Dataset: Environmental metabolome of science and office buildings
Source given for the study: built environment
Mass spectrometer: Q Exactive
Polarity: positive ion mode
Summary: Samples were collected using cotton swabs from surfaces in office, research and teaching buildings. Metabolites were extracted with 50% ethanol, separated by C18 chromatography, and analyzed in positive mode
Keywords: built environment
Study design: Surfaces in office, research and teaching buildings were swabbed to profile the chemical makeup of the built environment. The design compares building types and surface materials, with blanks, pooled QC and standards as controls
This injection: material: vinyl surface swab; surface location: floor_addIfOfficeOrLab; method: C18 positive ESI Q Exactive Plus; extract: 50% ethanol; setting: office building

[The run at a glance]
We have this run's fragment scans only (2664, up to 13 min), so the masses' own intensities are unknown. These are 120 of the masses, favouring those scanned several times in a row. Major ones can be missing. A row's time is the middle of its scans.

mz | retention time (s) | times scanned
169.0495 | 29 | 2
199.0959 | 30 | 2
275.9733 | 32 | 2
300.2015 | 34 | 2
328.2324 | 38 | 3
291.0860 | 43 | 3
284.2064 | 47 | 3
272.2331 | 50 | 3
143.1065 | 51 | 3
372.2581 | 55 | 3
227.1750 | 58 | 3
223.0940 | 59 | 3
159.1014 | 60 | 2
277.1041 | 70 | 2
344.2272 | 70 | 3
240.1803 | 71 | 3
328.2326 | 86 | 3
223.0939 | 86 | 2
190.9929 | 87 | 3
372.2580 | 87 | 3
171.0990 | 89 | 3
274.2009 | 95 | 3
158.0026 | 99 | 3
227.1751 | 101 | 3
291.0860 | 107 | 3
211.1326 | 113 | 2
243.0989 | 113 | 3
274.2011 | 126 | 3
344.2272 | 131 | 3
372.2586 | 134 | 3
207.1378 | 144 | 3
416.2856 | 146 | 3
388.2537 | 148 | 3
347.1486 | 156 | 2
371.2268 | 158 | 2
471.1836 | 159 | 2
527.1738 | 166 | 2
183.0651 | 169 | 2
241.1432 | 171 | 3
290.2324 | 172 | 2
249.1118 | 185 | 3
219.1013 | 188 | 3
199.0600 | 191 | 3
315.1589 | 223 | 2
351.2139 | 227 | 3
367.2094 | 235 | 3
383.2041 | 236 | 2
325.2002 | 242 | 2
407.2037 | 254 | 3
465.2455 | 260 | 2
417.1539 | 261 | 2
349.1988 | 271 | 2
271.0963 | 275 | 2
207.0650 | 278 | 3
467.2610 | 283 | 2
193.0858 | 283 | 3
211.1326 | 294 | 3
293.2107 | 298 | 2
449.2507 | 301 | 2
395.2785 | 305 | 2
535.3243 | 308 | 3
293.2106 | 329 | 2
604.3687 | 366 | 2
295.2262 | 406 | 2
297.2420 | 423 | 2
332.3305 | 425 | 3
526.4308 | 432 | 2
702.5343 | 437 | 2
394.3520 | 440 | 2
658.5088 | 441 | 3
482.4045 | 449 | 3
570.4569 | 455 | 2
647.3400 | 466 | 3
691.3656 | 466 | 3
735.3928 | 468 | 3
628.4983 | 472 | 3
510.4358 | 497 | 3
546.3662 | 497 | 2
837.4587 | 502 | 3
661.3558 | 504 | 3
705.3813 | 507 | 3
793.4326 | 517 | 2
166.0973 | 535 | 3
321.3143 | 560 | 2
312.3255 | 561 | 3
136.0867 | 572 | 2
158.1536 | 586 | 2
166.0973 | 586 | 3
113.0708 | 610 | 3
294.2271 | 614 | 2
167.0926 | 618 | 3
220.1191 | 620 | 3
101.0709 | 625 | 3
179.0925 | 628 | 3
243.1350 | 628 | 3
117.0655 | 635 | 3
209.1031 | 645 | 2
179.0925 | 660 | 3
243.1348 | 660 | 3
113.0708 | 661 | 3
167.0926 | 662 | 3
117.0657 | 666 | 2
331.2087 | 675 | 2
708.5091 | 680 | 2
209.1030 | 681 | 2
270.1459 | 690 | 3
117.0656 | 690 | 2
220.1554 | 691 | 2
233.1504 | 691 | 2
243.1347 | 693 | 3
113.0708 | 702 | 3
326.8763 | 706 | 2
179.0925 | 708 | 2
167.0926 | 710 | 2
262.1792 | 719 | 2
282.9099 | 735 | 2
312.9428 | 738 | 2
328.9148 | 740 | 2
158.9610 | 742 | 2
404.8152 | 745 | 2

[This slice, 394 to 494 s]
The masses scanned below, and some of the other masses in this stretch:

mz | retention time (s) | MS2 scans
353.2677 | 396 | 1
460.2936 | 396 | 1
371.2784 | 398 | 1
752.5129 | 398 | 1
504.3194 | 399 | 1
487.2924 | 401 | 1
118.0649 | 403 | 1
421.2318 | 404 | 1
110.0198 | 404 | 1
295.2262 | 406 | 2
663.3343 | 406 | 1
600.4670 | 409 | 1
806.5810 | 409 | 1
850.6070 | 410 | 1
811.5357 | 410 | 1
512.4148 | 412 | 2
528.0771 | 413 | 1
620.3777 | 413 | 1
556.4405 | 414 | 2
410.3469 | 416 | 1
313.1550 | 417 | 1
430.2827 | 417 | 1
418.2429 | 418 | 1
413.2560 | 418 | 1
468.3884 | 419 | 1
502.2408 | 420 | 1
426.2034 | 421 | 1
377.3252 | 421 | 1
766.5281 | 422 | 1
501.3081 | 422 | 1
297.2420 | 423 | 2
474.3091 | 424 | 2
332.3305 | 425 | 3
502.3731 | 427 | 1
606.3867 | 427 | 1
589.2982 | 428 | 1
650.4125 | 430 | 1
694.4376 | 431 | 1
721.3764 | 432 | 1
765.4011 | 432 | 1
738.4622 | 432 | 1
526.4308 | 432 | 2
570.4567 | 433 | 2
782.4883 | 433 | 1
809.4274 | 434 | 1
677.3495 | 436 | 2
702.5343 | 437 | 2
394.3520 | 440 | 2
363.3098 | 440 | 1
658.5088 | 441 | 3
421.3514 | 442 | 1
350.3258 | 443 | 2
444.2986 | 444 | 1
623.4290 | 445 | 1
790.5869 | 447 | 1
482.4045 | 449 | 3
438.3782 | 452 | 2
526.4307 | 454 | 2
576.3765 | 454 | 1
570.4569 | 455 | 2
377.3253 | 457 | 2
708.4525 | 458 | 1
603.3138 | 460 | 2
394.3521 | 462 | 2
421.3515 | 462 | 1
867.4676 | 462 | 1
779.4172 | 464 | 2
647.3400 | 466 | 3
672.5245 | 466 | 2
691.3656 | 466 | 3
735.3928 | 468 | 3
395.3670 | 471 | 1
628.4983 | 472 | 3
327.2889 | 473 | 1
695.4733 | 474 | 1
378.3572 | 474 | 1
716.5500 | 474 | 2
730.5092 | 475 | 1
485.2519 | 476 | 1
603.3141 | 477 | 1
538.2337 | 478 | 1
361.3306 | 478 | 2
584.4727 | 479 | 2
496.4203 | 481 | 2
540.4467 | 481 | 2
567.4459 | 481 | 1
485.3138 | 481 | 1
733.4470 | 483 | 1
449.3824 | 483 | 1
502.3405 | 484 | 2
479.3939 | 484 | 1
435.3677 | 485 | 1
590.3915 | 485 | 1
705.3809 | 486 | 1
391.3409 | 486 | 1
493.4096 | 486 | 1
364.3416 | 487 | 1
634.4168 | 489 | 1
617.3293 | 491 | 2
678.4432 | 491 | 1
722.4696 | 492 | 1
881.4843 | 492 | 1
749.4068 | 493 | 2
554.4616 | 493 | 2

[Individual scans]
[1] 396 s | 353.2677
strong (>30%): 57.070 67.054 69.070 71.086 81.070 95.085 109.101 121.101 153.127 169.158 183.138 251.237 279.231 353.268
The ion is C21H37O4+.
Fragment ions: m/z 353.268 C21H37O4+ (precursor); m/z 279.231 C18H31O2+ (loss of C3H6O2); m/z 251.237 C17H31O+; m/z 183.138 C11H19O2+; m/z 169.158 C11H21O+; m/z 153.127 C10H17O+; m/z 121.101 C9H13+; m/z 109.101 C8H13+; m/z 95.085 C7H11+; m/z 81.070 C6H9+; m/z 71.086 C5H11+; m/z 69.070 C5H9+; m/z 67.054 C5H7+; m/z 57.070 C4H9+

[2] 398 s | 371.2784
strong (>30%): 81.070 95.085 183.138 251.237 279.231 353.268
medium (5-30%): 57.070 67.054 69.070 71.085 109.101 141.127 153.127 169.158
A weak lead: MG 18:2;O, C21H38O5, [M+H]+.
Fragment ions: m/z 353.268 C21H37O4+ (loss of H2O); m/z 279.231 C18H31O2+ (loss of C3H8O3); m/z 251.237 C17H31O+; m/z 183.138 C11H19O2+; m/z 169.158 C11H21O+; m/z 153.127 C10H17O+; m/z 141.127 C9H17O+; m/z 109.101 C8H13+; m/z 95.085 C7H11+; m/z 81.070 C6H9+; m/z 71.085 C5H11+; m/z 69.070 C5H9+; m/z 67.054 C5H7+; m/z 57.070 C4H9+

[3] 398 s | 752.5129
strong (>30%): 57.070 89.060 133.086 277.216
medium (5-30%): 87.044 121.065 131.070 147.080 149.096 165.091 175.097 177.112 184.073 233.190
C38H74NO13+; most likely C38H70O13 as [M+NH4]+. No structure assigned.
Fragment ions: m/z 277.216 C18H29O2+; m/z 233.190 C16H25O+; m/z 177.112 C8H17O4+; m/z 175.097 C8H15O4+; m/z 165.091 C10H13O2+; m/z 149.096 C10H13O+; m/z 147.080 C10H11O+; m/z 133.086 C6H13O3+; m/z 131.070 C6H11O3+; m/z 121.065 C8H9O+; m/z 89.060 C4H9O2+; m/z 87.044 C4H7O2+; m/z 57.070 C4H9+
Possible structures for C38H70O13 [M+NH4]+ (probability): CC(C)(C)CC(C)(C)c1ccc(OCCOCCOCCOCCOCCOCCOCCOCCOCCOCCOCCOCCO)cc1 0.48; CCCCCCCCc1ccc(OCCOCCOCCOCCOCCOCCOCCOCCOCCOCCOCCOCCO)cc1 0.09; not listed 0.43

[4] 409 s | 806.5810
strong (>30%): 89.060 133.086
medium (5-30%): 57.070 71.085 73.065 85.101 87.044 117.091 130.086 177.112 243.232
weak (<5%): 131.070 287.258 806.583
Tentatively CCCCCCCCCCCOCCOCCOCCOCCOCCOCCOCCOCCOCCOCCOCCOCCOCCOCCO or a related isomer (C39H80O15, [M+NH4]+).
Fragment ions: m/z 806.583 C39H84NO15+ (precursor); m/z 287.258 C17H35O3+; m/z 243.232 C15H31O2+; m/z 177.112 C8H17O4+; m/z 133.086 C6H13O3+; m/z 131.070 C6H11O3+; m/z 117.091 C6H13O2+; m/z 89.060 C4H9O2+; m/z 87.044 C4H7O2+; m/z 85.101 C6H13+; m/z 73.065 C4H9O+; m/z 71.085 C5H11+; m/z 57.070 C4H9+
Possible structures for C39H80O15 [M+NH4]+ (probability): CCCCCCCCCCCOCCOCCOCCOCCOCCOCCOCCOCCOCCOCCOCCOCCOCCOCCO 0.38; not listed 0.62

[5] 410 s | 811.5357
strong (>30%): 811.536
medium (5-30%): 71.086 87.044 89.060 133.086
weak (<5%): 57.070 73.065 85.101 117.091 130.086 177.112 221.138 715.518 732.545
Comes out with scan 4, and together they fit one molecule, C39H80O15, as [M+NH4]+ there and [M+Na]+ here. That would make the ion C39H80NaO15+.
Fragment ions: m/z 811.536 C39H80NaO15+ (precursor); m/z 715.518 C36H75O13+ (loss of C3H5NaO2); m/z 221.138 C10H21O5+; m/z 177.112 C8H17O4+; m/z 133.086 C6H13O3+; m/z 117.091 C6H13O2+; m/z 89.060 C4H9O2+; m/z 87.044 C4H7O2+; m/z 85.101 C6H13+; m/z 73.065 C4H9O+; m/z 71.086 C5H11+; m/z 57.070 C4H9+

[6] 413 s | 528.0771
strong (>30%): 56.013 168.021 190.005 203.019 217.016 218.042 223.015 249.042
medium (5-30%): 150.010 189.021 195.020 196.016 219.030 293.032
[M+H]+, C22H17ClF3N3O7, COC(=O)N(C(=O)N1COC2(C(=O)OC)Cc3cc(Cl)ccc3C2=N1)c1ccc(OC(F)(F)F)cc1, Indoxacarb [level 2].
Fragment ions: m/z 249.042 C12H10ClN2O2+; m/z 219.030 C8H8FO6+; m/z 56.013 C2H2NO+

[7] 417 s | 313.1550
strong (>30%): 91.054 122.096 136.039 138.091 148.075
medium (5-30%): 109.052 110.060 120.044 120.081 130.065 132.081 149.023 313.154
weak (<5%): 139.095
[M+H]+, C18H20N2O3, CCOc1ccccc1NC(=O)C(=O)Nc1ccccc1CC, Hostavin VSU P [level 2].
Fragment ions: m/z 313.154 C18H21N2O3+ (precursor); m/z 149.023 C8H5O3+; m/z 148.075 C9H10NO+ (piece *C(=O)Nc1ccccc1CC); m/z 138.091 C8H12NO+ (piece *Nc1ccccc1OCC); m/z 136.039 C7H6NO2+; m/z 132.081 C9H10N+; m/z 130.065 C9H8N+; m/z 122.096 C8H12N+ (piece *Nc1ccccc1CC); m/z 120.081 C8H10N+ (piece *Nc1ccccc1CC); m/z 120.044 C7H6NO+; m/z 110.060 C6H8NO+; m/z 91.054 C7H7+ benzyl/tropylium

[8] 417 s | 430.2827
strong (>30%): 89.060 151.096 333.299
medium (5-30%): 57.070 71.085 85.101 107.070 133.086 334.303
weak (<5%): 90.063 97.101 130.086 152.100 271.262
Likely 2-[2-(2-tridecoxyethoxy)ethoxy]ethyl hydrogen sulfate, CCCCCCCCCCCCCOCCOCCOCCOS(=O)(=O)O or a close isomer (C19H40O7S, [M+NH4]+).
Fragment ions: m/z 333.299 C19H41O4+ (loss of H3NO3S); m/z 151.096 C6H15O4+; m/z 133.086 C6H13O3+; m/z 107.070 C4H11O3+; m/z 89.060 C4H9O2+; m/z 85.101 C6H13+; m/z 71.085 C5H11+; m/z 57.070 C4H9+

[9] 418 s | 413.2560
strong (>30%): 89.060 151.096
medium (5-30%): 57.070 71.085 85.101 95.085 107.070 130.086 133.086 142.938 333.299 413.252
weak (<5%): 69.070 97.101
Appears at about the same time as scan 8, and together they fit one molecule, C19H40O7S, as [M+NH4]+ there and [M+H]+ here. Tentatively 2-[2-(2-tridecoxyethoxy)ethoxy]ethyl hydrogen sulfate, CCCCCCCCCCCCCOCCOCCOCCOS(=O)(=O)O or a related isomer (C19H40O7S, [M+H]+).
Fragment ions: m/z 413.252 C19H41O7S+ (precursor); m/z 333.299 C19H41O4+ (loss of SO3); m/z 151.096 C6H15O4+; m/z 133.086 C6H13O3+; m/z 107.070 C4H11O3+; m/z 97.101 C7H13+; m/z 95.085 C7H11+; m/z 89.060 C4H9O2+; m/z 85.101 C6H13+; m/z 71.085 C5H11+; m/z 69.070 C5H9+; m/z 57.070 C4H9+

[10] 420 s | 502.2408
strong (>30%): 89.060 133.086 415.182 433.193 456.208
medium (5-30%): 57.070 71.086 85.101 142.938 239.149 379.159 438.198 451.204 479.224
Fragments with one fitting formula: 133.086 C6H13O3+, 89.060 C4H9O2+, 85.101 C6H13+, 71.086 C5H11+, 57.070 C4H9+. Often a marker: 133.086 (polyethylene glycol unit), 89.060 (polyethylene glycol unit); isomers are possible. Candidate ion formulas, none certain: C20H41NO11P+ 0.24. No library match.

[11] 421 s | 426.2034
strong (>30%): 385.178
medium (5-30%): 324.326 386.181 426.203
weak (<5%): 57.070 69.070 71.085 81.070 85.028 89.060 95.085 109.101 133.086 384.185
Candidate ion formulas, none certain: C21H33NO6P+ 0.15. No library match.

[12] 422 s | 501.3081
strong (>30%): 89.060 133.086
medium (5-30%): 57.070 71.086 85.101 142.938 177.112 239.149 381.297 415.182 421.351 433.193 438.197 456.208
Tentatively CCCCCCCCCCCCCOCCOCCOCCOCCOCCOS(=O)(=O)O or a related isomer (C23H48O9S, [M+H]+).
Fragment ions: m/z 421.351 C23H49O6+ (loss of SO3); m/z 239.149 C10H23O6+; m/z 177.112 C8H17O4+; m/z 133.086 C6H13O3+; m/z 89.060 C4H9O2+; m/z 85.101 C6H13+; m/z 71.086 C5H11+; m/z 57.070 C4H9+

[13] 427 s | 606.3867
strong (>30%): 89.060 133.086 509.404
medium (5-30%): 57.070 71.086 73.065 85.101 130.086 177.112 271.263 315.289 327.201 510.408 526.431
C27H60NO11S+; most likely C27H56O11S as [M+NH4]+. No structure assigned.
Fragment ions: m/z 509.404 C27H57O8+ (loss of H3NO3S); m/z 327.201 C14H31O8+; m/z 315.289 C19H39O3+; m/z 271.263 C17H35O2+; m/z 177.112 C8H17O4+; m/z 133.086 C6H13O3+; m/z 89.060 C4H9O2+; m/z 85.101 C6H13+; m/z 73.065 C4H9O+; m/z 71.086 C5H11+; m/z 57.070 C4H9+
Possible structures for C27H56O11S [M+NH4]+ (probability): CCCCCCCCCCCCCOCCOCCOCCOCCOCCOCCOCCOS(=O)(=O)O 0.47; not listed 0.53

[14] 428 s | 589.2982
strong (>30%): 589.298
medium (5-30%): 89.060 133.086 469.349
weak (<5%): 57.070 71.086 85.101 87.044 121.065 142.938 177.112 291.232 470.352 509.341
Losses from the precursor: SO3 to 509.341. Fragments with one fitting formula: 133.086 C6H13O3+, 121.065 C8H9O+, 89.060 C4H9O2+, 87.044 C4H7O2+, 85.101 C6H13+, 71.086 C5H11+, 57.070 C4H9+. Often a marker: 133.086 (polyethylene glycol unit), 89.060 (polyethylene glycol unit); isomers are possible. Formula: undetermined. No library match.

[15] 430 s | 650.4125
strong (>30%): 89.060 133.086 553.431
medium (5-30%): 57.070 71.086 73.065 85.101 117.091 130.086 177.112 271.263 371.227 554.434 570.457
Tentatively CCCCCCCCCCCCCOCCOCCOCCOCCOCCOCCOCCOCCOS(=O)(=O)O or a related isomer (C29H60O12S, [M+NH4]+).
Fragment ions: m/z 553.431 C29H61O9+ (loss of H3NO3S); m/z 371.227 C16H35O9+; m/z 271.263 C17H35O2+; m/z 177.112 C8H17O4+; m/z 133.086 C6H13O3+; m/z 117.091 C6H13O2+; m/z 89.060 C4H9O2+; m/z 85.101 C6H13+; m/z 73.065 C4H9O+; m/z 71.086 C5H11+; m/z 57.070 C4H9+
Possible structures for C29H60O12S [M+NH4]+ (probability): CCCCCCCCCCCCCOCCOCCOCCOCCOCCOCCOCCOCCOS(=O)(=O)O 0.40; not listed 0.60

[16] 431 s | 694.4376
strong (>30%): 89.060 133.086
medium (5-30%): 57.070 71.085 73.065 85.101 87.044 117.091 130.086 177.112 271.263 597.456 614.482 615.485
C31H68NO13S+; most likely C31H64O13S as [M+NH4]+. No structure assigned.
Fragment ions: m/z 597.456 C31H65O10+ (loss of H3NO3S); m/z 271.263 C17H35O2+; m/z 177.112 C8H17O4+; m/z 133.086 C6H13O3+; m/z 117.091 C6H13O2+; m/z 89.060 C4H9O2+; m/z 87.044 C4H7O2+; m/z 85.101 C6H13+; m/z 73.065 C4H9O+; m/z 71.085 C5H11+; m/z 57.070 C4H9+
Possible structures for C31H64O13S [M+NH4]+ (probability): CCCCCCCCCCCCCOCCOCCOCCOCCOCCOCCOCCOCCOCCOS(=O)(=O)O 0.35; not listed 0.65

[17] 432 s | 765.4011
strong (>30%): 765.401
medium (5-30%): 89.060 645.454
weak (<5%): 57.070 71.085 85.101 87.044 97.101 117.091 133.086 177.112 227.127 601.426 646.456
Fragments with one fitting formula: 133.086 C6H13O3+, 89.060 C4H9O2+, 85.101 C6H13+, 71.085 C5H11+, 57.070 C4H9+. Often a marker: 133.086 (polyethylene glycol unit), 89.060 (polyethylene glycol unit); isomers are possible. Formula: undetermined. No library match.

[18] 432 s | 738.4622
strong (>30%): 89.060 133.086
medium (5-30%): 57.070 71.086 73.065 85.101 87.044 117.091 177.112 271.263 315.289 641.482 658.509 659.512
Tentatively CCCCCCCCCCCCCOCCOCCOCCOCCOCCOCCOCCOCCOCCOCCOS(=O)(=O)O or a related isomer (C33H68O14S, [M+NH4]+).
Fragment ions: m/z 641.482 C33H69O11+ (loss of H3NO3S); m/z 315.289 C19H39O3+; m/z 271.263 C17H35O2+; m/z 177.112 C8H17O4+; m/z 133.086 C6H13O3+; m/z 117.091 C6H13O2+; m/z 89.060 C4H9O2+; m/z 87.044 C4H7O2+; m/z 85.101 C6H13+; m/z 73.065 C4H9O+; m/z 71.086 C5H11+; m/z 57.070 C4H9+
Possible structures for C33H68O14S [M+NH4]+ (probability): CCCCCCCCCCCCCOCCOCCOCCOCCOCCOCCOCCOCCOCCOCCOS(=O)(=O)O 0.34; not listed 0.66

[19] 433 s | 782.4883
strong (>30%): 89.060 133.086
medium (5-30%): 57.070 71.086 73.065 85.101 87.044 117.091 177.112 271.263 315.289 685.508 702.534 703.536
Tentatively CCCCCCCCCCCCCOCCOCCOCCOCCOCCOCCOCCOCCOCCOCCOCCOS(=O)(=O)O or a related isomer (C35H72O15S, [M+NH4]+).
Fragment ions: m/z 685.508 C35H73O12+ (loss of H3NO3S); m/z 315.289 C19H39O3+; m/z 271.263 C17H35O2+; m/z 177.112 C8H17O4+; m/z 133.086 C6H13O3+; m/z 117.091 C6H13O2+; m/z 89.060 C4H9O2+; m/z 87.044 C4H7O2+; m/z 85.101 C6H13+; m/z 73.065 C4H9O+; m/z 71.086 C5H11+; m/z 57.070 C4H9+

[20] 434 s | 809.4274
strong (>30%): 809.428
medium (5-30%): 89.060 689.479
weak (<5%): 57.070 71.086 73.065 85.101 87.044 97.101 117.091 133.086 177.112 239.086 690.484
Elutes with scan 19, and together they fit one molecule, C35H72O15S, as [M+NH4]+ there and [M+2Na-H]+ here. From this scan alone: Fragments with one fitting formula: 133.086 C6H13O3+, 117.091 C6H13O2+, 89.060 C4H9O2+, 87.044 C4H7O2+, 85.101 C6H13+, 73.065 C4H9O+, 71.086 C5H11+, 57.070 C4H9+. Often a marker: 133.086 (polyethylene glycol unit), 89.060 (polyethylene glycol unit); isomers are possible. Formula: undetermined. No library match.

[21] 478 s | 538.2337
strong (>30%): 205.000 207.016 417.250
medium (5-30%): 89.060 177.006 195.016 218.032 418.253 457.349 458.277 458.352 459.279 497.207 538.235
Losses from the precursor: SO3 to 458.277. Fragments with one fitting formula: 89.060 C4H9O2+. Candidate ion formulas, none certain: C27H37N3NaO5S+ 0.09. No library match.

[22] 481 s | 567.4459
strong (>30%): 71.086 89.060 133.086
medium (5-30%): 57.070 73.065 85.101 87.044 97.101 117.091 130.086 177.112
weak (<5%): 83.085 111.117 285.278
Tentatively CCCCCCCCCCCCCCOCCOCCOCCOCCOCCOCCOCCOCCO or a related isomer (C30H62O9, [M+H]+).
Fragment ions: m/z 177.112 C8H17O4+; m/z 133.086 C6H13O3+; m/z 117.091 C6H13O2+; m/z 97.101 C7H13+; m/z 89.060 C4H9O2+; m/z 87.044 C4H7O2+; m/z 85.101 C6H13+; m/z 83.085 C6H11+; m/z 73.065 C4H9O+; m/z 71.086 C5H11+; m/z 57.070 C4H9+

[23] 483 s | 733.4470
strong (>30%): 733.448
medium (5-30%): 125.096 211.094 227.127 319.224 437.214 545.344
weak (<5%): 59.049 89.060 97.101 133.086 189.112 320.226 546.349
Best ion formula, uncertain: C39H66NaO11+. Another ion of the same compound would help confirm this.
Fragment ions: m/z 733.448 C39H66NaO11+ (precursor); m/z 545.344 C30H50NaO7+; m/z 437.214 C21H34NaO8+; m/z 319.224 C18H32NaO3+; m/z 227.127 C12H19O4+; m/z 211.094 C9H16NaO4+; m/z 189.112 C9H17O4+; m/z 125.096 C8H13O+; m/z 97.101 C7H13+; m/z 59.049 C3H7O+

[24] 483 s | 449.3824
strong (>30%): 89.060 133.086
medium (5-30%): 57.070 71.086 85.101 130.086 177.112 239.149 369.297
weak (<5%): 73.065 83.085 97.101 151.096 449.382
Tentatively CCCCCCCCCCCCCCCOCCOCCOCCOCCOCCO or a related isomer (C25H52O6, [M+H]+). Likely class: Organooxygen compounds.
Fragment ions: m/z 449.382 C25H53O6+ (precursor); m/z 239.149 C10H23O6+; m/z 97.101 C7H13+; m/z 85.101 C6H13+; m/z 83.085 C6H11+; m/z 73.065 C4H9O+; m/z 71.086 C5H11+; m/z 57.070 C4H9+

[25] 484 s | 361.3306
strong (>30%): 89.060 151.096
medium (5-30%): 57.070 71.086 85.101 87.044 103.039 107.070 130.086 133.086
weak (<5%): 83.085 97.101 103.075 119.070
Tentatively 2-[2-(2-pentadecoxyethoxy)ethoxy]ethanol, CCCCCCCCCCCCCCCOCCOCCOCCO or a related isomer (C21H44O4, [M+H]+).
Fragment ions: m/z 151.096 C6H15O4+; m/z 107.070 C4H11O3+; m/z 103.075 C5H11O2+; m/z 103.039 C4H7O3+; m/z 87.044 C4H7O2+; m/z 85.101 C6H13+; m/z 71.086 C5H11+; m/z 57.070 C4H9+

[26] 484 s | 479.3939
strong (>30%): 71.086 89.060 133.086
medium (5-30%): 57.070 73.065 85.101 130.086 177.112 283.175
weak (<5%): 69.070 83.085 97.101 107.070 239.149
Tentatively 3,6,9,12,15,18-Hexaoxadotriacontan-1-ol, CCCCCCCCCCCCCCOCCOCCOCCOCCOCCOCCO or a related isomer (C26H54O7, [M+H]+).
Fragment ions: m/z 283.175 C12H27O7+; m/z 97.101 C7H13+; m/z 85.101 C6H13+; m/z 73.065 C4H9O+; m/z 71.086 C5H11+; m/z 57.070 C4H9+

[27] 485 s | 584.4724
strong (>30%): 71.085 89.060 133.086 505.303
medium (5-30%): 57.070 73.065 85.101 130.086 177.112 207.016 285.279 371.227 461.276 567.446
Appears at about the same time as scan 22, and together they fit one molecule, C30H62O9, as [M+H]+ there and [M+NH4]+ here. Tentatively CCCCCCCCCCCCCCOCCOCCOCCOCCOCCOCCOCCOCCO or a related isomer (C30H62O9, [M+NH4]+).
Fragment ions: m/z 567.446 C30H63O9+ (loss of NH3); m/z 371.227 C16H35O9+; m/z 285.279 C18H37O2+; m/z 177.112 C8H17O4+; m/z 133.086 C6H13O3+; m/z 89.060 C4H9O2+; m/z 85.101 C6H13+; m/z 73.065 C4H9O+; m/z 71.085 C5H11+; m/z 57.070 C4H9+

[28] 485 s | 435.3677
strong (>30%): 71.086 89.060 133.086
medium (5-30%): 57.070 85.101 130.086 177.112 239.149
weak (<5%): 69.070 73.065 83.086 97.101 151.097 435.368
Tentatively CCCCCCCCCCCCCCOCCOCCOCCOCCOCCO or a related isomer (C24H50O6, [M+H]+).
Fragment ions: m/z 435.368 C24H51O6+ (precursor); m/z 239.149 C10H23O6+; m/z 151.097 C6H15O4+; m/z 97.101 C7H13+; m/z 85.101 C6H13+; m/z 83.086 C6H11+; m/z 73.065 C4H9O+; m/z 71.086 C5H11+; m/z 69.070 C5H9+; m/z 57.070 C4H9+

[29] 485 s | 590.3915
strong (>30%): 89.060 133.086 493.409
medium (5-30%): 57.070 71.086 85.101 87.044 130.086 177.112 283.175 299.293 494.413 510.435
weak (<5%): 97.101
Best ion formula, uncertain: C27H60NO10S+.
Fragment ions: m/z 493.409 C27H57O7+ (loss of H3NO3S); m/z 299.293 C19H39O2+; m/z 283.175 C12H27O7+; m/z 177.112 C8H17O4+; m/z 133.086 C6H13O3+; m/z 97.101 C7H13+; m/z 89.060 C4H9O2+; m/z 87.044 C4H7O2+; m/z 85.101 C6H13+; m/z 71.086 C5H11+; m/z 57.070 C4H9+
Possible structures for C27H56O10S [M+NH4]+ (probability): CCCCCCCCCCCCCCCOCCOCCOCCOCCOCCOCCOS(=O)(=O)O 0.49; not listed 0.51

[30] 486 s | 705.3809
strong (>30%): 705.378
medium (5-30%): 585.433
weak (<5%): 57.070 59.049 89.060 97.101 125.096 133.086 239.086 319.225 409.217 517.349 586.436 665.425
Fragments with one fitting formula: 133.086 C6H13O3+, 97.101 C7H13+, 89.060 C4H9O2+, 59.049 C3H7O+, 57.070 C4H9+. Often a marker: 89.060 (polyethylene glycol unit); isomers are possible. Formula: undetermined. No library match.

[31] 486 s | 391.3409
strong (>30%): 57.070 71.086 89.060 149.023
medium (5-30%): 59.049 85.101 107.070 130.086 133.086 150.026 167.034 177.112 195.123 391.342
C22H47O5+; most likely C22H46O5 as [M+H]+. No structure assigned.
Fragment ions: m/z 391.342 C22H47O5+ (precursor); m/z 195.123 C8H19O5+; m/z 107.070 C4H11O3+; m/z 85.101 C6H13+; m/z 71.086 C5H11+; m/z 59.049 C3H7O+; m/z 57.070 C4H9+
Possible structures for C22H46O5 [M+H]+ (probability): 2-[2-[2-(2-tetradecoxyethoxy)ethoxy]ethoxy]ethanol, CCCCCCCCCCCCCCOCCOCCOCCOCCO 0.46; not listed 0.54

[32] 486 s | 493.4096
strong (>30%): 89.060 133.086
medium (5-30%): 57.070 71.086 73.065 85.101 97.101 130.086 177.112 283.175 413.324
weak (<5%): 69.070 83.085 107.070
Tentatively CCCCCCCCCCCCCCCOCCOCCOCCOCCOCCOCCO or a related isomer (C27H56O7, [M+H]+).
Fragment ions: m/z 283.175 C12H27O7+; m/z 97.101 C7H13+; m/z 85.101 C6H13+; m/z 83.085 C6H11+; m/z 73.065 C4H9O+; m/z 71.086 C5H11+; m/z 57.070 C4H9+

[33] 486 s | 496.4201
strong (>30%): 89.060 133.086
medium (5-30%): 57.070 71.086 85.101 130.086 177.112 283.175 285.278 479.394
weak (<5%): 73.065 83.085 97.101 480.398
Comes out with scan 26, and together they fit one molecule, C26H54O7, as [M+H]+ there and [M+NH4]+ here. Tentatively 3,6,9,12,15,18-Hexaoxadotriacontan-1-ol, CCCCCCCCCCCCCCOCCOCCOCCOCCOCCOCCO or a related isomer (C26H54O7, [M+NH4]+). Likely class: Organooxygen compounds.
Fragment ions: m/z 479.394 C26H55O7+ (loss of NH3); m/z 283.175 C12H27O7+; m/z 97.101 C7H13+; m/z 85.101 C6H13+; m/z 73.065 C4H9O+; m/z 71.086 C5H11+; m/z 57.070 C4H9+

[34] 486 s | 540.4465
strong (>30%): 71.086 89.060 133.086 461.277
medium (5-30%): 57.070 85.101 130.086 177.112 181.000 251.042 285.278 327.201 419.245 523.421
Tentatively CCCCCCCCCCCCCCOCCOCCOCCOCCOCCOCCOCCO or a related isomer (C28H58O8, [M+NH4]+). Likely class: Organooxygen compounds. A better scan would help confirm this.
Fragment ions: m/z 523.421 C28H59O8+ (loss of NH3); m/z 327.201 C14H31O8+; m/z 285.278 C18H37O2+; m/z 85.101 C6H13+; m/z 71.086 C5H11+; m/z 57.070 C4H9+
Possible structures for C28H58O8 [M+NH4]+ (probability): CCCCCCCCCCCCCCOCCOCCOCCOCCOCCOCCOCCO 0.36; not listed 0.64

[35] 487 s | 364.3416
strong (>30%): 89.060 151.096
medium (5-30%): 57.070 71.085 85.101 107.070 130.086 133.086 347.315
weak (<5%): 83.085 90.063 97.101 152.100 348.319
Tentatively 2-[2-(2-tetradecoxyethoxy)ethoxy]ethanol, CCCCCCCCCCCCCCOCCOCCOCCO or a related isomer (C20H42O4, [M+NH4]+).
Fragment ions: m/z 347.315 C20H43O4+ (loss of NH3); m/z 151.096 C6H15O4+; m/z 107.070 C4H11O3+; m/z 85.101 C6H13+; m/z 71.085 C5H11+; m/z 57.070 C4H9+

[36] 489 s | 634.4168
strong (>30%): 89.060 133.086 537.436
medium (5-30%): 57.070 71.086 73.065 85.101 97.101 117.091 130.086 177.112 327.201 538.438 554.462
C29H64NO11S+; most likely C29H60O11S as [M+NH4]+. No structure assigned.
Fragment ions: m/z 537.436 C29H61O8+ (loss of H3NO3S); m/z 327.201 C14H31O8+; m/z 177.112 C8H17O4+; m/z 133.086 C6H13O3+; m/z 117.091 C6H13O2+; m/z 97.101 C7H13+; m/z 89.060 C4H9O2+; m/z 85.101 C6H13+; m/z 73.065 C4H9O+; m/z 71.086 C5H11+; m/z 57.070 C4H9+
Possible structures for C29H60O11S [M+NH4]+ (probability): CCCCCCCCCCCCCCCOCCOCCOCCOCCOCCOCCOCCOS(=O)(=O)O (in silico) 0.15; not listed 0.85

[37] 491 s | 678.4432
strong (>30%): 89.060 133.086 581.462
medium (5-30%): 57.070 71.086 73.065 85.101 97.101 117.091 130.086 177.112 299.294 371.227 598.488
C31H68NO12S+; most likely C31H64O12S as [M+NH4]+. No structure assigned.
Fragment ions: m/z 581.462 C31H65O9+ (loss of H3NO3S); m/z 371.227 C16H35O9+; m/z 299.294 C19H39O2+; m/z 177.112 C8H17O4+; m/z 133.086 C6H13O3+; m/z 117.091 C6H13O2+; m/z 97.101 C7H13+; m/z 89.060 C4H9O2+; m/z 85.101 C6H13+; m/z 73.065 C4H9O+; m/z 71.086 C5H11+; m/z 57.070 C4H9+
Possible structures for C31H64O12S [M+NH4]+ (probability): CCCCCCCCCCCCCCCOCCOCCOCCOCCOCCOCCOCCOCCOS(=O)(=O)O (in silico) 0.17; not listed 0.83

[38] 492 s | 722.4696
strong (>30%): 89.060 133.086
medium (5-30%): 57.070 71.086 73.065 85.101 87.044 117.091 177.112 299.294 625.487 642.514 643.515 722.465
Losses from the precursor: SO3 to 642.514. Fragments with one fitting formula: 133.086 C6H13O3+, 117.091 C6H13O2+, 89.060 C4H9O2+, 87.044 C4H7O2+, 85.101 C6H13+, 73.065 C4H9O+, 71.086 C5H11+, 57.070 C4H9+. Often a marker: 133.086 (polyethylene glycol unit), 89.060 (polyethylene glycol unit); isomers are possible. Formula: undetermined. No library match.

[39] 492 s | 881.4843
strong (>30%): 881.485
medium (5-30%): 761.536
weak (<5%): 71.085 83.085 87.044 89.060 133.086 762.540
Fragments with one fitting formula: 133.086 C6H13O3+, 89.060 C4H9O2+, 87.044 C4H7O2+, 71.085 C5H11+. Often a marker: 89.060 (polyethylene glycol unit); isomers are possible. Formula: undetermined. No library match.

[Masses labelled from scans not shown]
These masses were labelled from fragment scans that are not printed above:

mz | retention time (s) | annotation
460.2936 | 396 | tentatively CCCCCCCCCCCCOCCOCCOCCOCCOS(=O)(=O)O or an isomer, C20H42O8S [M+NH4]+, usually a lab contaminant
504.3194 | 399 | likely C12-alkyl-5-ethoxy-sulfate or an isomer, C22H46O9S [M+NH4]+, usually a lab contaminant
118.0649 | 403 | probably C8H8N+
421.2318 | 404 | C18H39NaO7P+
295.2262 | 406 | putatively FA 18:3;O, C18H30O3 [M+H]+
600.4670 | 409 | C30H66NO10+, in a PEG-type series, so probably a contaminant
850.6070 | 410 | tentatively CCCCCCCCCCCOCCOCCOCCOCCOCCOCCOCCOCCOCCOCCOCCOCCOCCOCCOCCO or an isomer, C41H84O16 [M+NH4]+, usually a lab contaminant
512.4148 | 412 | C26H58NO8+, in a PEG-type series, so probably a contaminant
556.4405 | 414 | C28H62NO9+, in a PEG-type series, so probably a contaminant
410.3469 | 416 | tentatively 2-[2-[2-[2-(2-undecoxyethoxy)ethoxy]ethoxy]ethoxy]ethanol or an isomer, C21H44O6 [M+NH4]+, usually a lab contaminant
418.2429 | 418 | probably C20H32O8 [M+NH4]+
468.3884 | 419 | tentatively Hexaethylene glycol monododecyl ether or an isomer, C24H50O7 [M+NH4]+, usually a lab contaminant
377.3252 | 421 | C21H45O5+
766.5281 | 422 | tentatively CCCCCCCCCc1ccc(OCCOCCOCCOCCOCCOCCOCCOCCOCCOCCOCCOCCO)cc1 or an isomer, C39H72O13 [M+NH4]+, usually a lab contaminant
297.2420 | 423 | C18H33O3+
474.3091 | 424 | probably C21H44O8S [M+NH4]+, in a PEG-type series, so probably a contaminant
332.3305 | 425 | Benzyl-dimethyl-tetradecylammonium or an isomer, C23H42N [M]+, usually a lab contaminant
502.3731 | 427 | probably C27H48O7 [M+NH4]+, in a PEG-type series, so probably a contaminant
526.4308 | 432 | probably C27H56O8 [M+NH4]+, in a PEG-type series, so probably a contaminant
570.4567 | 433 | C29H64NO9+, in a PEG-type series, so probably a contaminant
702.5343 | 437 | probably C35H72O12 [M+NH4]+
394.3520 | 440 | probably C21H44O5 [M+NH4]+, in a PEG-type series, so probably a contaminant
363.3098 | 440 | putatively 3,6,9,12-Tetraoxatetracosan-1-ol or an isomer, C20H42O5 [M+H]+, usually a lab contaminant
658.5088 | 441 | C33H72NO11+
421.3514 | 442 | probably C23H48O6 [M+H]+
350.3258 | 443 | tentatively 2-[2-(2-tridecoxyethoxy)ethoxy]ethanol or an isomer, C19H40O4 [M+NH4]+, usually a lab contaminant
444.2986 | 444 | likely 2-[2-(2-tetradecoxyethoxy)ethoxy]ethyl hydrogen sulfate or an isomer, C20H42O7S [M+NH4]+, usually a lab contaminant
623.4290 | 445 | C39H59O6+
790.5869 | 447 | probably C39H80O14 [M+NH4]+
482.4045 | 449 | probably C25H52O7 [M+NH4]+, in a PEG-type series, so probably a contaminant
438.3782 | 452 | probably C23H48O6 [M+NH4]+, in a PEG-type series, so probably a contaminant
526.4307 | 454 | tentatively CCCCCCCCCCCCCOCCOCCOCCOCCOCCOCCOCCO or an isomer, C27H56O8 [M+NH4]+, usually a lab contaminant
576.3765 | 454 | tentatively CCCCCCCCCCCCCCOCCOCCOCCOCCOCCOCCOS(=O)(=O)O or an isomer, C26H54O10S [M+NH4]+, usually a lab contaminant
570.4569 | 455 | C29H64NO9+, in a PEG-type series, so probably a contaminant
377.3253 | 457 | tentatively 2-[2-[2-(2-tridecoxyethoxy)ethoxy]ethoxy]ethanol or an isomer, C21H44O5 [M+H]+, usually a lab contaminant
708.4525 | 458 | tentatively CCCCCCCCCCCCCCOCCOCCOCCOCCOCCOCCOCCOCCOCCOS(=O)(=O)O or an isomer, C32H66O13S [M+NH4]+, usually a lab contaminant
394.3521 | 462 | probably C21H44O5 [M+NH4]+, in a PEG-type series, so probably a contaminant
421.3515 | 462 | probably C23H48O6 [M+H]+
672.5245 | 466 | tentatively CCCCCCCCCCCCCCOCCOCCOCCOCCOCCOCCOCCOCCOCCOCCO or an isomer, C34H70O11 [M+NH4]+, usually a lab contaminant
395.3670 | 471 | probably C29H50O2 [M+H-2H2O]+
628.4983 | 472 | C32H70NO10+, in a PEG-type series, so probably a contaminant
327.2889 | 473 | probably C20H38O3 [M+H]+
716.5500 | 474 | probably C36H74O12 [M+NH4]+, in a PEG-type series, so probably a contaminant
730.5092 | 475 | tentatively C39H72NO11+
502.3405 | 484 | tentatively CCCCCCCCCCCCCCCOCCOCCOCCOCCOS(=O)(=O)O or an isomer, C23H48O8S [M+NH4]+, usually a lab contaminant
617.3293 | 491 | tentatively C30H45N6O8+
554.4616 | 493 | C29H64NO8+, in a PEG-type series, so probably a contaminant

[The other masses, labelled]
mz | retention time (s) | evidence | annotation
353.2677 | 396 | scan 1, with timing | probably [M+H-H2O]+ of the molecule that gives 371.2784 (tentatively MG 18:2;O)
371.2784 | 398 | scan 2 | tentatively MG 18:2;O, C21H38O5 [M+H]+
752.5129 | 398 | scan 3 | probably C38H70O13 [M+NH4]+
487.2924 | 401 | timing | probably [M+H]+ of the molecule that gives 504.3194 (likely C12-alkyl-5-ethoxy-sulfate or an isomer), usually a lab contaminant
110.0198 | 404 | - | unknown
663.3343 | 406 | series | probably a PEG-type polymer or detergent, one of a series with steps of C2H4O
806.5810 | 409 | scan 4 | tentatively CCCCCCCCCCCOCCOCCOCCOCCOCCOCCOCCOCCOCCOCCOCCOCCOCCOCCO or an isomer, C39H80O15 [M+NH4]+, usually a lab contaminant
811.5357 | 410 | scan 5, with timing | probably [M+Na]+ of the molecule that gives 806.5810 (C39H80O15), usually a lab contaminant
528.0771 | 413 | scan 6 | putatively Indoxacarb, C22H17ClF3N3O7 [M+H]+
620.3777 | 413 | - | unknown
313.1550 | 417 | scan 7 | putatively Hostavin VSU P, C18H20N2O3 [M+H]+, usually a lab contaminant
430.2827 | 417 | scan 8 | likely 2-[2-(2-tridecoxyethoxy)ethoxy]ethyl hydrogen sulfate or an isomer, C19H40O7S [M+NH4]+, usually a lab contaminant
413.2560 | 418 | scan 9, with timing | probably [M+H]+ of the molecule that gives 430.2827 (C19H40O7S), usually a lab contaminant
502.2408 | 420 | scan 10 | unknown
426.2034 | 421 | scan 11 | unknown
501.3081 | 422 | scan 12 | tentatively CCCCCCCCCCCCCOCCOCCOCCOCCOCCOS(=O)(=O)O or an isomer, C23H48O9S [M+H]+, usually a lab contaminant
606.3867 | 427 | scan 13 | probably C27H56O11S [M+NH4]+, in a PEG-type series, so probably a contaminant
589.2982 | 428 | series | probably a PEG-type polymer or detergent, one of a series with steps of C2H4O
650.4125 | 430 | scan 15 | tentatively CCCCCCCCCCCCCOCCOCCOCCOCCOCCOCCOCCOCCOS(=O)(=O)O or an isomer, C29H60O12S [M+NH4]+, usually a lab contaminant
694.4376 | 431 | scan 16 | probably C31H64O13S [M+NH4]+, in a PEG-type series, so probably a contaminant
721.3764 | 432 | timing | probably [M+2Na-H]+ of the molecule that gives 694.4376 (C31H64O13S), in a PEG-type series, so probably a contaminant
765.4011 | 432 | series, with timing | probably [M+2Na-H]+ of the molecule that gives 738.4622 (C33H68O14S), usually a lab contaminant
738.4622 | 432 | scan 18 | tentatively CCCCCCCCCCCCCOCCOCCOCCOCCOCCOCCOCCOCCOCCOCCOS(=O)(=O)O or an isomer, C33H68O14S [M+NH4]+, usually a lab contaminant
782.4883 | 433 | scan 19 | tentatively CCCCCCCCCCCCCOCCOCCOCCOCCOCCOCCOCCOCCOCCOCCOCCOS(=O)(=O)O or an isomer, C35H72O15S [M+NH4]+, usually a lab contaminant
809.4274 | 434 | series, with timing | probably [M+2Na-H]+ of the molecule that gives 782.4883 (C35H72O15S), usually a lab contaminant
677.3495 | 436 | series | probably a PEG-type polymer or detergent, one of a series with steps of C2H4O
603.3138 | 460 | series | probably a PEG-type polymer or detergent, one of a series with steps of C2H4O
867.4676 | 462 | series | probably a PEG-type polymer or detergent, one of a series with steps of C2H4O
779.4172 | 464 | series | probably a PEG-type polymer or detergent, one of a series with steps of C2H4O
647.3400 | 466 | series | probably a PEG-type polymer or detergent, one of a series with steps of C2H4O
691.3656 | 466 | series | probably a PEG-type polymer or detergent, one of a series with steps of C2H4O
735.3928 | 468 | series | probably a PEG-type polymer or detergent, one of a series with steps of C2H4O
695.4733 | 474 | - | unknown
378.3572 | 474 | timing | probably [M+NH4]+ of the molecule that gives 361.3306 (tentatively 2-[2-(2-pentadecoxyethoxy)ethoxy]ethanol or an isomer), usually a lab contaminant
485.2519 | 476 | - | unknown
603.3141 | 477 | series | probably a PEG-type polymer or detergent, one of a series with steps of C2H4O
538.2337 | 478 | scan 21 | unknown
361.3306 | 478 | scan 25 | tentatively 2-[2-(2-pentadecoxyethoxy)ethoxy]ethanol or an isomer, C21H44O4 [M+H]+, usually a lab contaminant
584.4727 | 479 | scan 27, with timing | probably [M+NH4]+ of the molecule that gives 567.4459 (tentatively CCCCCCCCCCCCCCOCCOCCOCCOCCOCCOCCOCCOCCO or an isomer), usually a lab contaminant
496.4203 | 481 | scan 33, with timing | probably [M+NH4]+ of the molecule that gives 479.3939 (tentatively 3,6,9,12,15,18-Hexaoxadotriacontan-1-ol or an isomer), usually a lab contaminant
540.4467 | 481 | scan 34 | tentatively CCCCCCCCCCCCCCOCCOCCOCCOCCOCCOCCOCCO or an isomer, C28H58O8 [M+NH4]+, usually a lab contaminant
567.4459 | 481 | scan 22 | tentatively CCCCCCCCCCCCCCOCCOCCOCCOCCOCCOCCOCCOCCO or an isomer, C30H62O9 [M+H]+, usually a lab contaminant
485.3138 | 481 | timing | probably [M+H]+ of the molecule that gives 502.3405 (tentatively CCCCCCCCCCCCCCCOCCOCCOCCOCCOS(=O)(=O)O or an isomer), usually a lab contaminant
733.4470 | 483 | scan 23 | tentatively C39H66NaO11+
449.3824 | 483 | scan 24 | tentatively CCCCCCCCCCCCCCCOCCOCCOCCOCCOCCO or an isomer, C25H52O6 [M+H]+, usually a lab contaminant
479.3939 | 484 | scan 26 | tentatively 3,6,9,12,15,18-Hexaoxadotriacontan-1-ol or an isomer, C26H54O7 [M+H]+, usually a lab contaminant
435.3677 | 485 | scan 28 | tentatively CCCCCCCCCCCCCCOCCOCCOCCOCCOCCO or an isomer, C24H50O6 [M+H]+, usually a lab contaminant
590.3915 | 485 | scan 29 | tentatively C27H60NO10S+, in a PEG-type series, so probably a contaminant
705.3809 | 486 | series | probably a PEG-type polymer or detergent, one of a series with steps of C2H4O
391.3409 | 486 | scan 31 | probably C22H46O5 [M+H]+, in a PEG-type series, so probably a contaminant
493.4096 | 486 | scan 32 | tentatively CCCCCCCCCCCCCCCOCCOCCOCCOCCOCCOCCO or an isomer, C27H56O7 [M+H]+, usually a lab contaminant
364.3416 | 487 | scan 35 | tentatively 2-[2-(2-tetradecoxyethoxy)ethoxy]ethanol or an isomer, C20H42O4 [M+NH4]+, usually a lab contaminant
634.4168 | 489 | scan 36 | probably C29H60O11S [M+NH4]+, in a PEG-type series, so probably a contaminant
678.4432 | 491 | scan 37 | probably C31H64O12S [M+NH4]+, in a PEG-type series, so probably a contaminant
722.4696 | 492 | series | probably a PEG-type polymer or detergent, one of a series with steps of C2H4O
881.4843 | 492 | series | probably a PEG-type polymer or detergent, one of a series with steps of C2H4O
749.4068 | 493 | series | probably a PEG-type polymer or detergent, one of a series with steps of C2H4O

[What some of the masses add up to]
- At 398 s, 2 masses probably come from one molecule, tentatively MG 18:2;O (C21H38O5): 371.2784 [M+H]+ and 353.2677 [M+H-H2O]+.
- At 399 s, 2 masses probably come from one molecule, likely C12-alkyl-5-ethoxy-sulfate or an isomer (C22H46O9S), usually a lab contaminant: 504.3194 [M+NH4]+ and 487.2924 [M+H]+.
- At 409 s, 2 masses probably come from one molecule, tentatively CCCCCCCCCCCOCCOCCOCCOCCOCCOCCOCCOCCOCCOCCOCCOCCOCCOCCO or an isomer (C39H80O15), usually a lab contaminant: 806.5810 [M+NH4]+ and 811.5357 [M+Na]+.
- At 417 s, 2 masses probably come from one molecule, likely 2-[2-(2-tridecoxyethoxy)ethoxy]ethyl hydrogen sulfate or an isomer (C19H40O7S), usually a lab contaminant: 430.2827 [M+NH4]+ and 413.2560 [M+H]+.
- At 431 s, 2 masses probably come from one molecule, C31H64O13S, in a PEG-type series, so probably a contaminant: 694.4376 [M+NH4]+ and 721.3764 [M+2Na-H]+.
- At 432 s, 2 masses probably come from one molecule, tentatively CCCCCCCCCCCCCOCCOCCOCCOCCOCCOCCOCCOCCOCCOCCOS(=O)(=O)O or an isomer (C33H68O14S), usually a lab contaminant: 738.4622 [M+NH4]+ and 765.4011 [M+2Na-H]+.
- At 433 s, 2 masses probably come from one molecule, tentatively CCCCCCCCCCCCCOCCOCCOCCOCCOCCOCCOCCOCCOCCOCCOCCOS(=O)(=O)O or an isomer (C35H72O15S), usually a lab contaminant: 782.4883 [M+NH4]+ and 809.4274 [M+2Na-H]+.
- At 478 s, 2 masses probably come from one molecule, tentatively 2-[2-(2-pentadecoxyethoxy)ethoxy]ethanol or an isomer (C21H44O4), usually a lab contaminant: 361.3306 [M+H]+ and 378.3572 [M+NH4]+.
- At 481 s, 2 masses probably come from one molecule, tentatively CCCCCCCCCCCCCCOCCOCCOCCOCCOCCOCCOCCOCCO or an isomer (C30H62O9), usually a lab contaminant: 567.4459 [M+H]+ and 584.4727 [M+NH4]+.
- At 484 s, 2 masses probably come from one molecule, tentatively CCCCCCCCCCCCCCCOCCOCCOCCOCCOS(=O)(=O)O or an isomer (C23H48O8S), usually a lab contaminant: 502.3405 [M+NH4]+ and 485.3138 [M+H]+.
- At 484 s, 2 masses probably come from one molecule, tentatively 3,6,9,12,15,18-Hexaoxadotriacontan-1-ol or an isomer (C26H54O7), usually a lab contaminant: 479.3939 [M+H]+ and 496.4203 [M+NH4]+.